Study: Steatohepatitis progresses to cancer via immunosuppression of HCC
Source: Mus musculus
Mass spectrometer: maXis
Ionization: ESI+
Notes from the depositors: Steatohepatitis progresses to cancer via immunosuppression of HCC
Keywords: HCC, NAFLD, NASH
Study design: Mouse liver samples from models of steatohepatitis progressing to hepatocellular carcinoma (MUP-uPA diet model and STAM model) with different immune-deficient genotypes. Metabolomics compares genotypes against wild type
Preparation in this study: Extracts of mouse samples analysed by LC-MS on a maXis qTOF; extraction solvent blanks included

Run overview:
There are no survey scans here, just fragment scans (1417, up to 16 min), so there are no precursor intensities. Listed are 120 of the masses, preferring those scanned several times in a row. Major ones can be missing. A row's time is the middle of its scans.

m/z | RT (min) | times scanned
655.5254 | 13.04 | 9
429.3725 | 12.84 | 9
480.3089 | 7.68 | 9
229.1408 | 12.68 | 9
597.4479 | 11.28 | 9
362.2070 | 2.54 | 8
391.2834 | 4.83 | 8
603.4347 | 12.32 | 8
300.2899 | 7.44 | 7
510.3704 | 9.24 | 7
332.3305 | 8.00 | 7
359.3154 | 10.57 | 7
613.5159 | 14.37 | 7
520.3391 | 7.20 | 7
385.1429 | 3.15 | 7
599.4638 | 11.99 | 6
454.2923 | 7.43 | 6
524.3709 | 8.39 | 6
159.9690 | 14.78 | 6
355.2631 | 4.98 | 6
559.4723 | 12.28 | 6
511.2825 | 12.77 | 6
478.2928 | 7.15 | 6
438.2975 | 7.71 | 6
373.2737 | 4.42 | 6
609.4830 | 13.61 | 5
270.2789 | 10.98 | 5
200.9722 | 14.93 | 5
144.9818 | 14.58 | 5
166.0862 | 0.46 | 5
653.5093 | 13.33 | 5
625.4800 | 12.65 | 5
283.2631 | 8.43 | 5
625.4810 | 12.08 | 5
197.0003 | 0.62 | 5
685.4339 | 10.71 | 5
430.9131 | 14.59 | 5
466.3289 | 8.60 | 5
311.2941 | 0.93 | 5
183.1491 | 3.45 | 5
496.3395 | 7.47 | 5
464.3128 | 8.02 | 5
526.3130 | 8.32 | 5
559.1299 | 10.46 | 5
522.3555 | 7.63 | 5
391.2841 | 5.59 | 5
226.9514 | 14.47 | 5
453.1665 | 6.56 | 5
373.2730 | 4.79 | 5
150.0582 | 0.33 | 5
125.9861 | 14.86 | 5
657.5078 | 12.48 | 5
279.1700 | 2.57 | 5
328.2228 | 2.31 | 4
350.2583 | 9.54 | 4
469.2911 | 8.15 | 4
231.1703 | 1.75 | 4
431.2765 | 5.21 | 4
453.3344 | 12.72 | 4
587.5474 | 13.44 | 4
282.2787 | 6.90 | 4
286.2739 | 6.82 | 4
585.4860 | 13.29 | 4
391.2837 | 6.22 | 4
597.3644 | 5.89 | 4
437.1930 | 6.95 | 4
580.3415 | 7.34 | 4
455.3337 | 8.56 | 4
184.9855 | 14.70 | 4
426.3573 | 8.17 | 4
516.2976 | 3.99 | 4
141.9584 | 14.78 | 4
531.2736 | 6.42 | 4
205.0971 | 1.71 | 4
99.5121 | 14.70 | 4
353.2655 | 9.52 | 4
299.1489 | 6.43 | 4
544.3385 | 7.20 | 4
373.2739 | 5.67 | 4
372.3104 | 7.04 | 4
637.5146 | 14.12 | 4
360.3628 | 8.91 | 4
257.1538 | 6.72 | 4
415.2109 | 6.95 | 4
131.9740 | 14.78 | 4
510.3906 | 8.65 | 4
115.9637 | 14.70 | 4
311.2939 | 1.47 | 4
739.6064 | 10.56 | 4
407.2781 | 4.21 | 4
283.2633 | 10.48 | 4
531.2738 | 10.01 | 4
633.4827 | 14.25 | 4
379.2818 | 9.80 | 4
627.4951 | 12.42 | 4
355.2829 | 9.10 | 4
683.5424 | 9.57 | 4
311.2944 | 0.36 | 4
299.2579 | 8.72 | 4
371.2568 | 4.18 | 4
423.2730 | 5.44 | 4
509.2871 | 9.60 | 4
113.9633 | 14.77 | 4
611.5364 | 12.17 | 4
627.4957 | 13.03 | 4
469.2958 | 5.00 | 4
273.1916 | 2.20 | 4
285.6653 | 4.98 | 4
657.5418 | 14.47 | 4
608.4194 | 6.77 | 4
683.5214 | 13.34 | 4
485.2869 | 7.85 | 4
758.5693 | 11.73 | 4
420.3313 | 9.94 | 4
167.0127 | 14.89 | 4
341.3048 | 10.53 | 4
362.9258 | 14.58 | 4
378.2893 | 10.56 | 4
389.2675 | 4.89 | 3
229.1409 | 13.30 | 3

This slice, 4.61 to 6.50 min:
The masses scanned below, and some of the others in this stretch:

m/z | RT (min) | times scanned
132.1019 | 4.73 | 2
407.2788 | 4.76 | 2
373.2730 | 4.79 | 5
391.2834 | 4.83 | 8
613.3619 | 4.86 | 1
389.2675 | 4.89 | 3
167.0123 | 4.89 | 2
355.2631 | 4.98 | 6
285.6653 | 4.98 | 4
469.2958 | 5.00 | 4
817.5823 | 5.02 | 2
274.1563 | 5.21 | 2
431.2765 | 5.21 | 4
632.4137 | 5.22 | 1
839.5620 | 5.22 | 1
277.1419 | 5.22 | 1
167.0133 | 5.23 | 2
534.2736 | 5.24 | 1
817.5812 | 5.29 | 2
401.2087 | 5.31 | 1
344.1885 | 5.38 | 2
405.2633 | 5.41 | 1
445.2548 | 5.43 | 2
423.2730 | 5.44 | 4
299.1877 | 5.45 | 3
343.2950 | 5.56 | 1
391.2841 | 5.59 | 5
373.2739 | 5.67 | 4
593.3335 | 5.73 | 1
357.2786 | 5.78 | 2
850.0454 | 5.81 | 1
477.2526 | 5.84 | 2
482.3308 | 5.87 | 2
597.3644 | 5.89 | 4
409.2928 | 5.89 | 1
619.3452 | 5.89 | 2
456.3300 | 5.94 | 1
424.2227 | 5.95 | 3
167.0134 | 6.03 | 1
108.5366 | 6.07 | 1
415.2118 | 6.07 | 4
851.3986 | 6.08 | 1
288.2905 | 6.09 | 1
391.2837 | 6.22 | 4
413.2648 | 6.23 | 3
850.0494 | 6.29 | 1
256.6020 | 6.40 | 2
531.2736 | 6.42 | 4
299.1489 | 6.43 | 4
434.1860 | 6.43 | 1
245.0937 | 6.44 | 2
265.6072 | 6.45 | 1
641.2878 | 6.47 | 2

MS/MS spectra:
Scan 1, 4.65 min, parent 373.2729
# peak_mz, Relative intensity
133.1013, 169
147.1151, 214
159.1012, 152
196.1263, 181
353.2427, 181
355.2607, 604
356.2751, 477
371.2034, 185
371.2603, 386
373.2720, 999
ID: Tentative composition C24H37O3+.

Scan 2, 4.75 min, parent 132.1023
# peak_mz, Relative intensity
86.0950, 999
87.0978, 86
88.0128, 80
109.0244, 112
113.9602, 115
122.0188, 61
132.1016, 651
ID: [M+H]+ of C6H13NO2; a weak lead is Leucine, CC(C)CC(N)C(=O)O or something close to it. Estimated probability 0.61. Likely class: Carboxylic acids and derivatives.
Peak formulas, by exact mass:
86.0950 C5H12N+ loss of CH2O2
132.1016 C6H14NO2+ (precursor)

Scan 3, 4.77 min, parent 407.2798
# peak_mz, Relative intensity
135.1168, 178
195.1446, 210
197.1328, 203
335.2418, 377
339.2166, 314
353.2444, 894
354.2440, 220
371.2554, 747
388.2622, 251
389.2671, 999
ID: The ion is C24H39O5+. Estimated probability 0.99. Likely class: Steroids and steroid derivatives.
Peak formulas, by exact mass:
135.1168 C10H15+
197.1328 C15H17+
339.2166 C19H31O5+ loss of C5H8
353.2444 C24H33O2+ loss of 3 H2O
371.2554 C24H35O3+ loss of 2 H2O
389.2671 C24H37O4+ loss of H2O

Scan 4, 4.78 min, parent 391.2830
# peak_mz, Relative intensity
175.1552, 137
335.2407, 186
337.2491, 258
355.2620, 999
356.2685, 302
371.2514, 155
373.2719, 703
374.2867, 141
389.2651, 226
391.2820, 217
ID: The ion is C24H39O4+. Estimated probability 1.00.
Peak formulas, by exact mass:
337.2491 C24H33O+ loss of 3 H2O
355.2620 C24H35O2+ loss of 2 H2O
373.2719 C24H37O3+ loss of H2O
391.2820 C24H39O4+ (precursor)

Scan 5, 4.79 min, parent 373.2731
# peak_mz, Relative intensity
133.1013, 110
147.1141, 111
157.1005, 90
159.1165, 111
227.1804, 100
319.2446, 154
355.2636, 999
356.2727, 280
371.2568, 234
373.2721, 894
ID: The ion is C24H37O3+. Estimated probability 1.00. Likely class: Steroids and steroid derivatives.
Peak formulas, by exact mass:
133.1013 C10H13+
157.1005 C12H13+
159.1165 C12H15+
227.1804 C17H23+
319.2446 C24H31+ loss of 3 H2O
355.2636 C24H35O2+ loss of H2O
373.2721 C24H37O3+ (precursor)

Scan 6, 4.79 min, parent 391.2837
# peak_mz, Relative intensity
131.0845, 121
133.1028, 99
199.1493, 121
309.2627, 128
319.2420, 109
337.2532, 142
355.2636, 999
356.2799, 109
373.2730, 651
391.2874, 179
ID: The ion is C24H39O4+. Estimated probability 1.00. Likely class: Steroids and steroid derivatives.
Peak formulas, by exact mass:
131.0845 C10H11+
199.1493 C15H19+
319.2420 C24H31+
337.2532 C24H33O+ loss of 3 H2O
355.2636 C24H35O2+ loss of 2 H2O
373.2730 C24H37O3+ loss of H2O
391.2874 C24H39O4+ (precursor)

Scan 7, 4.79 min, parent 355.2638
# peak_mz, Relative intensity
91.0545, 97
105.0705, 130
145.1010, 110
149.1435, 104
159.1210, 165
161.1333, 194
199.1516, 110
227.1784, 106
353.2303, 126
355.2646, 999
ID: Tentative composition C24H35O2+.

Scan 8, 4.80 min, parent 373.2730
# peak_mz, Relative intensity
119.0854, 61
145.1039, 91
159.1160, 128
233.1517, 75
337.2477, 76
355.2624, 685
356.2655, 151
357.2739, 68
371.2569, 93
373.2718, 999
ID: The ion is C24H37O3+. Estimated probability 0.97. Likely class: Steroids and steroid derivatives.
Peak formulas, by exact mass:
119.0854 C9H11+
159.1160 C12H15+
233.1517 C15H21O2+
355.2624 C24H35O2+ loss of H2O
373.2718 C24H37O3+ (precursor)

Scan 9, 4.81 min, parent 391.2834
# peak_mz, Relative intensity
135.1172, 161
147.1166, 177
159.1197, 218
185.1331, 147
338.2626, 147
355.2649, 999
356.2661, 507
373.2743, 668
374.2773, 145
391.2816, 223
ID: The ion is C24H39O4+. Estimated probability 1.00. Likely class: Steroids and steroid derivatives.
Peak formulas, by exact mass:
135.1172 C10H15+
147.1166 C11H15+
185.1331 C14H17+
355.2649 C24H35O2+ loss of 2 H2O
373.2743 C24H37O3+ loss of H2O
391.2816 C24H39O4+ (precursor)

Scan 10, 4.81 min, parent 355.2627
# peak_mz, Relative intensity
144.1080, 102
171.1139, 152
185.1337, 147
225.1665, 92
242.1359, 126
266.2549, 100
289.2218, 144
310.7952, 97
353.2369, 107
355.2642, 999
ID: The ion is C24H35O2+. This scan alone may not settle the call.

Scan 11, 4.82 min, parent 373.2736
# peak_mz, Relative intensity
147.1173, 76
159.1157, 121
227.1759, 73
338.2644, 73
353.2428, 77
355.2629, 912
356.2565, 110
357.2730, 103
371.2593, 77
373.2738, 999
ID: The ion is C24H37O3+. Estimated probability 0.93. Likely class: Steroids and steroid derivatives.
Peak formulas, by exact mass:
147.1173 C11H15+
159.1157 C12H15+
355.2629 C24H35O2+ loss of H2O
373.2738 C24H37O3+ (precursor)

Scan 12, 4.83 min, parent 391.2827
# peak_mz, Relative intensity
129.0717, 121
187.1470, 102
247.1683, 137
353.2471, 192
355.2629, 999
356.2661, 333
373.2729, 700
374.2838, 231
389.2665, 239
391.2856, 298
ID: The ion is C24H39O4+. Estimated probability 1.00. Likely class: Steroids and steroid derivatives.
Peak formulas, by exact mass:
187.1470 C14H19+
247.1683 C16H23O2+
355.2629 C24H35O2+ loss of 2 H2O
373.2729 C24H37O3+ loss of H2O
391.2856 C24H39O4+ (precursor)

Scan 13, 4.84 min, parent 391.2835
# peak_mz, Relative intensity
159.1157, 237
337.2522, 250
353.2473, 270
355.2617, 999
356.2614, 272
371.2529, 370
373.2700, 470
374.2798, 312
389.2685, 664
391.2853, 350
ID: The ion is C24H39O4+. Estimated probability 1.00. Likely class: Steroids and steroid derivatives.
Peak formulas, by exact mass:
159.1157 C12H15+
337.2522 C24H33O+ loss of 3 H2O
355.2617 C24H35O2+ loss of 2 H2O
373.2700 C24H37O3+ loss of H2O
391.2853 C24H39O4+ (precursor)

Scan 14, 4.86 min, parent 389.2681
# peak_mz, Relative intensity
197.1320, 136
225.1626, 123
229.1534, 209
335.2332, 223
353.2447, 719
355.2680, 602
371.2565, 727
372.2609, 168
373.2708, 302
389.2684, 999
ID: The ion is C24H37O4+. Estimated probability 0.98. Likely class: Steroids and steroid derivatives.
Ranked candidates:
3,12-Diketocholanic acid, CC(CCC(=O)O)C1CCC2C3CCC4CC(=O)CCC4(C)C3CC(=O)C12C as [M+H]+ (0.22)
CC(CCC(=O)O)C1CCC2C3C(O)CC4CC(O)C=CC4(C)C3CC(O)C12C as [M+H-H2O]+ (0.04)
not listed (0.74)
Peak formulas, by exact mass:
197.1320 C15H17+
225.1626 C17H21+
335.2332 C24H31O+ loss of 3 H2O
353.2447 C24H33O2+ loss of 2 H2O
371.2565 C24H35O3+ loss of H2O
389.2684 C24H37O4+ (precursor)

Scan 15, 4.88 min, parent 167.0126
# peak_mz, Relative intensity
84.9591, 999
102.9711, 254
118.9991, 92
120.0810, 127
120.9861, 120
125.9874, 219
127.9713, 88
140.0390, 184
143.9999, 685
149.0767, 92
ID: Likely inorganic or metal-containing ion. Estimated probability 0.80.

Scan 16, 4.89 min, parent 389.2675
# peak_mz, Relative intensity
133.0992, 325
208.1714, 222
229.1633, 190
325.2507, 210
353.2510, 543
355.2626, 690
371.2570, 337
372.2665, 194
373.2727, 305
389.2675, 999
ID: Tentative composition C24H37O4+. Some main peaks are unassigned, so the spectrum may be mixed.

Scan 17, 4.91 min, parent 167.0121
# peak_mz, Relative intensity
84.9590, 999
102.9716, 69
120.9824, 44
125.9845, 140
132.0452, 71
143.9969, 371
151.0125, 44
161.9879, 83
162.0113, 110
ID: Likely inorganic or metal-containing ion. Estimated probability 0.80.

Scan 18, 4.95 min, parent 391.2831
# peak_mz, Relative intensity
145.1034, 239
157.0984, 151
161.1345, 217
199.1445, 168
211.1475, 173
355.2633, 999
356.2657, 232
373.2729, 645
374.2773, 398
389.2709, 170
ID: The ion is C24H39O4+. Estimated probability 0.99. Likely class: Steroids and steroid derivatives.
Ranked candidates for C24H38O4 [M+H]+:
7alpha-hydroxy-3-oxo-5beta-cholan-24-oate, CC(CCC(=O)O)C1CCC2C3C(O)CC4CC(=O)CCC4(C)C3CCC12C (0.16)
3beta-Hydroxy-11-oxo-5beta-cholan-24-oic Acid, CC(CCC(=O)O)C1CCC2C3CCC4CC(O)CCC4(C)C3C(=O)CC12C (0.03)
not listed (0.81)
Peak formulas, by exact mass:
211.1475 C16H19+
355.2633 C24H35O2+ loss of 2 H2O
373.2729 C24H37O3+ loss of H2O

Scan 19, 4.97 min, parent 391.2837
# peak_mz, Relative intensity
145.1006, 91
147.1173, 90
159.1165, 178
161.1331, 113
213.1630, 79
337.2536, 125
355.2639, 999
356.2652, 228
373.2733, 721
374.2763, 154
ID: The ion is C24H39O4+. Estimated probability 1.00. Likely class: Steroids and steroid derivatives.
Peak formulas, by exact mass:
145.1006 C11H13+
147.1173 C11H15+
159.1165 C12H15+
161.1331 C12H17+
213.1630 C16H21+
337.2536 C24H33O+ loss of 3 H2O
355.2639 C24H35O2+ loss of 2 H2O
373.2733 C24H37O3+ loss of H2O

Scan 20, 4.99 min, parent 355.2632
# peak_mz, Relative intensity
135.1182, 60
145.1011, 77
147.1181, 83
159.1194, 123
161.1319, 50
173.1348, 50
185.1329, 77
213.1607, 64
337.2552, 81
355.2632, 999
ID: The ion is C24H35O2+.

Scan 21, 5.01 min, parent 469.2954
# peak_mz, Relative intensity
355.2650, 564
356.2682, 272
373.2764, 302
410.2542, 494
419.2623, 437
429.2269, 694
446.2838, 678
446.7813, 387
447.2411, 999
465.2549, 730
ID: No confident match or formula.

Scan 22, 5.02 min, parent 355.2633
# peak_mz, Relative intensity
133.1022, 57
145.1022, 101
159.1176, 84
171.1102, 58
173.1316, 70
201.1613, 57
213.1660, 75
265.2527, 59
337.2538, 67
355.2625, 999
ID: Precursor loses H2O to 337.2538.

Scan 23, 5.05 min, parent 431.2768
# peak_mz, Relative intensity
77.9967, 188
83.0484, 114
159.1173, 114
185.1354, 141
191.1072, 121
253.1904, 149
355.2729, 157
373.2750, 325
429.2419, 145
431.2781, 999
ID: Tentative composition C24H40NaO5+. This scan alone may not settle the call.

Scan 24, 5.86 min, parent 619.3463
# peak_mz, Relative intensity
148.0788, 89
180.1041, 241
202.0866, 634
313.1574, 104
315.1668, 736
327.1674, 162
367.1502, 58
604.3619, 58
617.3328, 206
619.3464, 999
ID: [M+Na]+ of C33H48N4O6, probably Stercobilinogen, CCC1C(=O)NC(Cc2[nH]c(Cc3[nH]c(CC4NC(=O)C(C)C4CC)c(C)c3CCC(=O)O)c(CCC(=O)O)c2C)C1C. This scan alone may not settle the call. Estimated probability 0.71.
Ranked candidates for C33H48N4O6 [M+Na]+:
Stercobilinogen, CCC1C(=O)NC(Cc2[nH]c(Cc3[nH]c(CC4NC(=O)C(C)C4CC)c(C)c3CCC(=O)O)c(CCC(=O)O)c2C)C1C (0.71)
not listed (0.29)
Peak formulas, by exact mass:
202.0866 C12H12NO2+
619.3464 C33H48N4NaO6+ (precursor)

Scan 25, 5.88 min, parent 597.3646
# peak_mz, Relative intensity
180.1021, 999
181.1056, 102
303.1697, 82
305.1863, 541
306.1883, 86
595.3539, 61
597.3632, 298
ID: Comes out with scan 24, and the two masses fit one molecule, C33H48N4O6, as [M+Na]+ there and [M+H]+ here. [M+H]+ of C33H48N4O6, probably Stercobilinogen, CCC1C(=O)NC(Cc2[nH]c(Cc3[nH]c(CC4NC(=O)C(C)C4CC)c(C)c3CCC(=O)O)c(CCC(=O)O)c2C)C1C. Estimated probability 0.72. Likely class: Tetrapyrroles and derivatives.
Ranked candidates for C33H48N4O6 [M+H]+:
Stercobilinogen, CCC1C(=O)NC(Cc2[nH]c(Cc3[nH]c(CC4NC(=O)C(C)C4CC)c(C)c3CCC(=O)O)c(CCC(=O)O)c2C)C1C (0.72)
not listed (0.28)
Peak formulas, by exact mass:
180.1021 C10H14NO2+
303.1697 C17H23N2O3+
305.1863 C17H25N2O3+
597.3632 C33H49N4O6+ (precursor)

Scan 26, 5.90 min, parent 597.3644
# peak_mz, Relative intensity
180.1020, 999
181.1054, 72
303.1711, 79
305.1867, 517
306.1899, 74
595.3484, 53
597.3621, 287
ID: Elutes with scan 24, and together they fit one molecule, C33H48N4O6, as [M+Na]+ there and [M+H]+ here. [M+H]+ of C33H48N4O6, probably Stercobilinogen, CCC1C(=O)NC(Cc2[nH]c(Cc3[nH]c(CC4NC(=O)C(C)C4CC)c(C)c3CCC(=O)O)c(CCC(=O)O)c2C)C1C. Estimated probability 0.72. Likely class: Tetrapyrroles and derivatives.
Ranked candidates for C33H48N4O6 [M+H]+:
Stercobilinogen, CCC1C(=O)NC(Cc2[nH]c(Cc3[nH]c(CC4NC(=O)C(C)C4CC)c(C)c3CCC(=O)O)c(CCC(=O)O)c2C)C1C (0.72)
not listed (0.28)
Peak formulas, by exact mass:
180.1020 C10H14NO2+
597.3621 C33H49N4O6+ (precursor)

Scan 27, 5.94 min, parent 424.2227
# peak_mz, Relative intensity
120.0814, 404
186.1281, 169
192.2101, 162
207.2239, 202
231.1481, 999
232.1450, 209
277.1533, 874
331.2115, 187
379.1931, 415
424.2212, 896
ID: Tentative composition C24H30N3O4+. Estimated probability 0.89. Likely class: Carboxylic acids and derivatives. This scan alone may not settle the call.
Peak formulas, by exact mass:
120.0814 C8H10N+
186.1281 C13H16N+
231.1481 C14H19N2O+
232.1450 C13H18N3O+
277.1533 C15H21N2O3+
424.2212 C24H30N3O4+ (precursor)

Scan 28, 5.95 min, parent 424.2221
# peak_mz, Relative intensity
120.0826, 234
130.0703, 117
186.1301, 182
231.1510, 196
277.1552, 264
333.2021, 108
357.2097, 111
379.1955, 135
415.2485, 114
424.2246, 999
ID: The ion is C24H30N3O4+. This scan alone may not settle the call.

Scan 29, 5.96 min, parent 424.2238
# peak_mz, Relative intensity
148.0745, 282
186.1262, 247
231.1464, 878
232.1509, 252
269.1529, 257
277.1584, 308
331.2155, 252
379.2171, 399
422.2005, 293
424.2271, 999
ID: The ion is C24H30N3O4+. This scan alone may not settle the call.

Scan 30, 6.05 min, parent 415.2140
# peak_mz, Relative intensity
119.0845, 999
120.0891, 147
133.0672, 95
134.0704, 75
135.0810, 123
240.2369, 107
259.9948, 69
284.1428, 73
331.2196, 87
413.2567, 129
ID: Tentative composition C24H31O6+. Estimated probability 0.58.
Peak formulas, by exact mass:
119.0845 C9H11+
135.0810 C9H11O+

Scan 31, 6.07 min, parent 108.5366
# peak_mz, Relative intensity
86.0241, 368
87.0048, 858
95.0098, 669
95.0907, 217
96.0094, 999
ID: Unassigned.

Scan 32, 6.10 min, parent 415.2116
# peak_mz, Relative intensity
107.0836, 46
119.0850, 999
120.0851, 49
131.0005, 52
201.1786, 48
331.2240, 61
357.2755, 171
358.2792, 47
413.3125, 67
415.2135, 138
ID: Ion C24H31O6+, likely [M+H]+ of C24H30O6; structure open. Estimated probability 0.80.
Peak formulas, by exact mass:
119.0850 C9H11+
331.2240 C21H31O3+ loss of C3O3
415.2135 C24H31O6+ (precursor)

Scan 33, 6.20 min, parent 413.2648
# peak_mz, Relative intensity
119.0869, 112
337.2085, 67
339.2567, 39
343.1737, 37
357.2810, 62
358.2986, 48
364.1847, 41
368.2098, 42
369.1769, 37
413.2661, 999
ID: Tentative composition C24H38NaO4+. This scan alone may not settle the call.

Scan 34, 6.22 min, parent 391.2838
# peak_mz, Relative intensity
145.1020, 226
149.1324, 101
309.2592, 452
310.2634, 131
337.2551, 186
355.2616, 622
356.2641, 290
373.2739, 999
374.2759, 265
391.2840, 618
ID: Level 3: C24H38O4 | [M+H]+ | 12-Ketolithocholic acid or isomer | C1CC2(C)C(CCC3C2CC(=O)C2(C)C(C(C)CCC(=O)O)CCC32)CC1O. (Lipids and lipid-like molecules > Steroids and steroid derivatives).
Peak formulas, by exact mass:
145.1020 C11H13+
149.1324 C11H17+
309.2592 C23H33+
337.2551 C24H33O+ loss of 3 H2O
355.2616 C24H35O2+ loss of 2 H2O
373.2739 C24H37O3+ loss of H2O
391.2840 C24H39O4+ (precursor)

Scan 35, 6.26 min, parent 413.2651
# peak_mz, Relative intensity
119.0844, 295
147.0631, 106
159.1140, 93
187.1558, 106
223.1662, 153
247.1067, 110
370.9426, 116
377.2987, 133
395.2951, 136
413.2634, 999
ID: Comes out with scan 34, and the two masses fit one molecule, C24H38O4, as [M+H]+ there and [M+Na]+ here. The ion is then C24H38NaO4+.

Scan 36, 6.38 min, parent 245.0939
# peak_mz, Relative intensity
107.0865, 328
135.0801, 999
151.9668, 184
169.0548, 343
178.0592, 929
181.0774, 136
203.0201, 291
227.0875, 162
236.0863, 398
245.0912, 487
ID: Precursor loses CH2O2 + H2O to 181.0774. Small ions: 107.0865 C8H11+.

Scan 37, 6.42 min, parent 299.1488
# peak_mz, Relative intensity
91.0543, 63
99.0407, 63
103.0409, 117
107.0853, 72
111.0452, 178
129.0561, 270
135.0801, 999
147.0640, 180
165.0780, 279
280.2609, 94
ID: Ion C15H23O6+, likely [M+H]+ of C15H22O6; structure open. This scan alone may not settle the call. Estimated probability 0.87.
Peak formulas, by exact mass:
91.0543 C7H7+
107.0853 C8H11+
111.0452 C6H7O2+
129.0561 C6H9O3+
135.0801 C9H11O+
147.0640 C6H11O4+

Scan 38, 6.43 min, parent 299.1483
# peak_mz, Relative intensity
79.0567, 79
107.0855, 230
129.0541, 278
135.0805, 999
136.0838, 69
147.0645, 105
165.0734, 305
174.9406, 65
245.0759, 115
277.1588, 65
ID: Ion C15H23O6+, likely [M+H]+ of C15H22O6; structure open. This scan alone may not settle the call. Estimated probability 0.87.
Peak formulas, by exact mass:
107.0855 C8H11+
129.0541 C6H9O3+
135.0805 C9H11O+
147.0645 C6H11O4+

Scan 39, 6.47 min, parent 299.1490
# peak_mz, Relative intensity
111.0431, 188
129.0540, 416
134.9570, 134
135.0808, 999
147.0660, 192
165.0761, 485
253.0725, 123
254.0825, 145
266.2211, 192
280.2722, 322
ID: Ion C15H23O6+, likely [M+H]+ of C15H22O6; structure open. This scan alone may not settle the call. Estimated probability 0.87.
Peak formulas, by exact mass:
111.0431 C6H7O2+
129.0540 C6H9O3+
135.0808 C9H11O+
147.0660 C6H11O4+
165.0761 C6H13O5+

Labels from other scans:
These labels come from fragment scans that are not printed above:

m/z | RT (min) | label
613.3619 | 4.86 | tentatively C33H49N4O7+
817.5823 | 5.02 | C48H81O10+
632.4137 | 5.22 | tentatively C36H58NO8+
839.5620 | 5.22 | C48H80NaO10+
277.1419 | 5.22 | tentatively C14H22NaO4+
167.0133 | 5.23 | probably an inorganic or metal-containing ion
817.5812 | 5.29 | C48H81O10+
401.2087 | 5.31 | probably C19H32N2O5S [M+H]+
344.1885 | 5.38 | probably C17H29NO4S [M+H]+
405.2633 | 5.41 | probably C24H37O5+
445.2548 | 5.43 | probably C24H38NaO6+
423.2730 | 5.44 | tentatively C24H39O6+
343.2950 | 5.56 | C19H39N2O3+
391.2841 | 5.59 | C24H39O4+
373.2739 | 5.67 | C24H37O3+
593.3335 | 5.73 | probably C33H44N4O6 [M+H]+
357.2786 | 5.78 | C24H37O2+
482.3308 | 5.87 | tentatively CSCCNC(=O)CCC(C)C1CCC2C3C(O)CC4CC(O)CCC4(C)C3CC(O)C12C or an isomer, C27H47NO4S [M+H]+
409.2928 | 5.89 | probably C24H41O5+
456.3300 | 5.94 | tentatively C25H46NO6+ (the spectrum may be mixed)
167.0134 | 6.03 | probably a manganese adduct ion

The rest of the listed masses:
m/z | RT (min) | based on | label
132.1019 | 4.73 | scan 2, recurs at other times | tentatively Leucine or an isomer, C6H13NO2 [M+H]+ (perhaps background, or a peak's tail)
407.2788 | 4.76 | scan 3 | C24H39O5+
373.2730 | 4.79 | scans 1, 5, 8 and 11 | tentatively C24H37O3+
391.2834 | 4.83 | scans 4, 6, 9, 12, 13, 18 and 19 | C24H39O4+
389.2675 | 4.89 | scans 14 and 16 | C24H37O4+
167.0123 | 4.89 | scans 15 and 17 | probably an inorganic or metal-containing ion
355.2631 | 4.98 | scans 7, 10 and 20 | tentatively C24H35O2+
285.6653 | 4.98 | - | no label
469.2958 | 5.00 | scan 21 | no label
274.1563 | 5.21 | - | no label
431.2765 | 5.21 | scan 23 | tentatively C24H40NaO5+
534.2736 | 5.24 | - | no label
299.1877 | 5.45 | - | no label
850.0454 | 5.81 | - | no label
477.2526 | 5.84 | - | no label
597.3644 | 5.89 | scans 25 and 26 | likely Stercobilinogen, C33H48N4O6 [M+H]+
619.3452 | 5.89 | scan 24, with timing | probably [M+Na]+ of the molecule that gives 597.3644 (likely Stercobilinogen)
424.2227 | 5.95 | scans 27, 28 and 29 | tentatively C24H30N3O4+
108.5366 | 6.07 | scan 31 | no label
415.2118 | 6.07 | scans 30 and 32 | probably C24H30O6 [M+H]+
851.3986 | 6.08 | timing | probably [2M+Na]+ of the molecule that gives 415.2118 (C24H30O6)
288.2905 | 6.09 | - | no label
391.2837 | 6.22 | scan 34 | tentatively 12-Ketolithocholic acid or an isomer, C24H38O4 [M+H]+
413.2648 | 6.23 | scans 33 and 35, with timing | probably [M+Na]+ of the molecule that gives 391.2837 (tentatively 12-Ketolithocholic acid or an isomer)
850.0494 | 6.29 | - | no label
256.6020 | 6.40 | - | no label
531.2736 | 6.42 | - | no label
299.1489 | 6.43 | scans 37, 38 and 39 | probably C15H22O6 [M+H]+
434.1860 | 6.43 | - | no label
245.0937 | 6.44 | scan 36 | no label
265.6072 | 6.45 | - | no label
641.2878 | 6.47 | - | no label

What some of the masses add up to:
- At 5.89 min, 2 masses probably come from one molecule, likely Stercobilinogen (C33H48N4O6): 597.3644 [M+H]+ and 619.3452 [M+Na]+.
- At 6.07 min, 2 masses probably come from one molecule, C24H30O6: 415.2118 [M+H]+ and 851.3986 [2M+Na]+.
- At 6.22 min, 2 masses probably come from one molecule, tentatively 12-Ketolithocholic acid or an isomer (C24H38O4): 391.2837 [M+H]+ and 413.2648 [M+Na]+.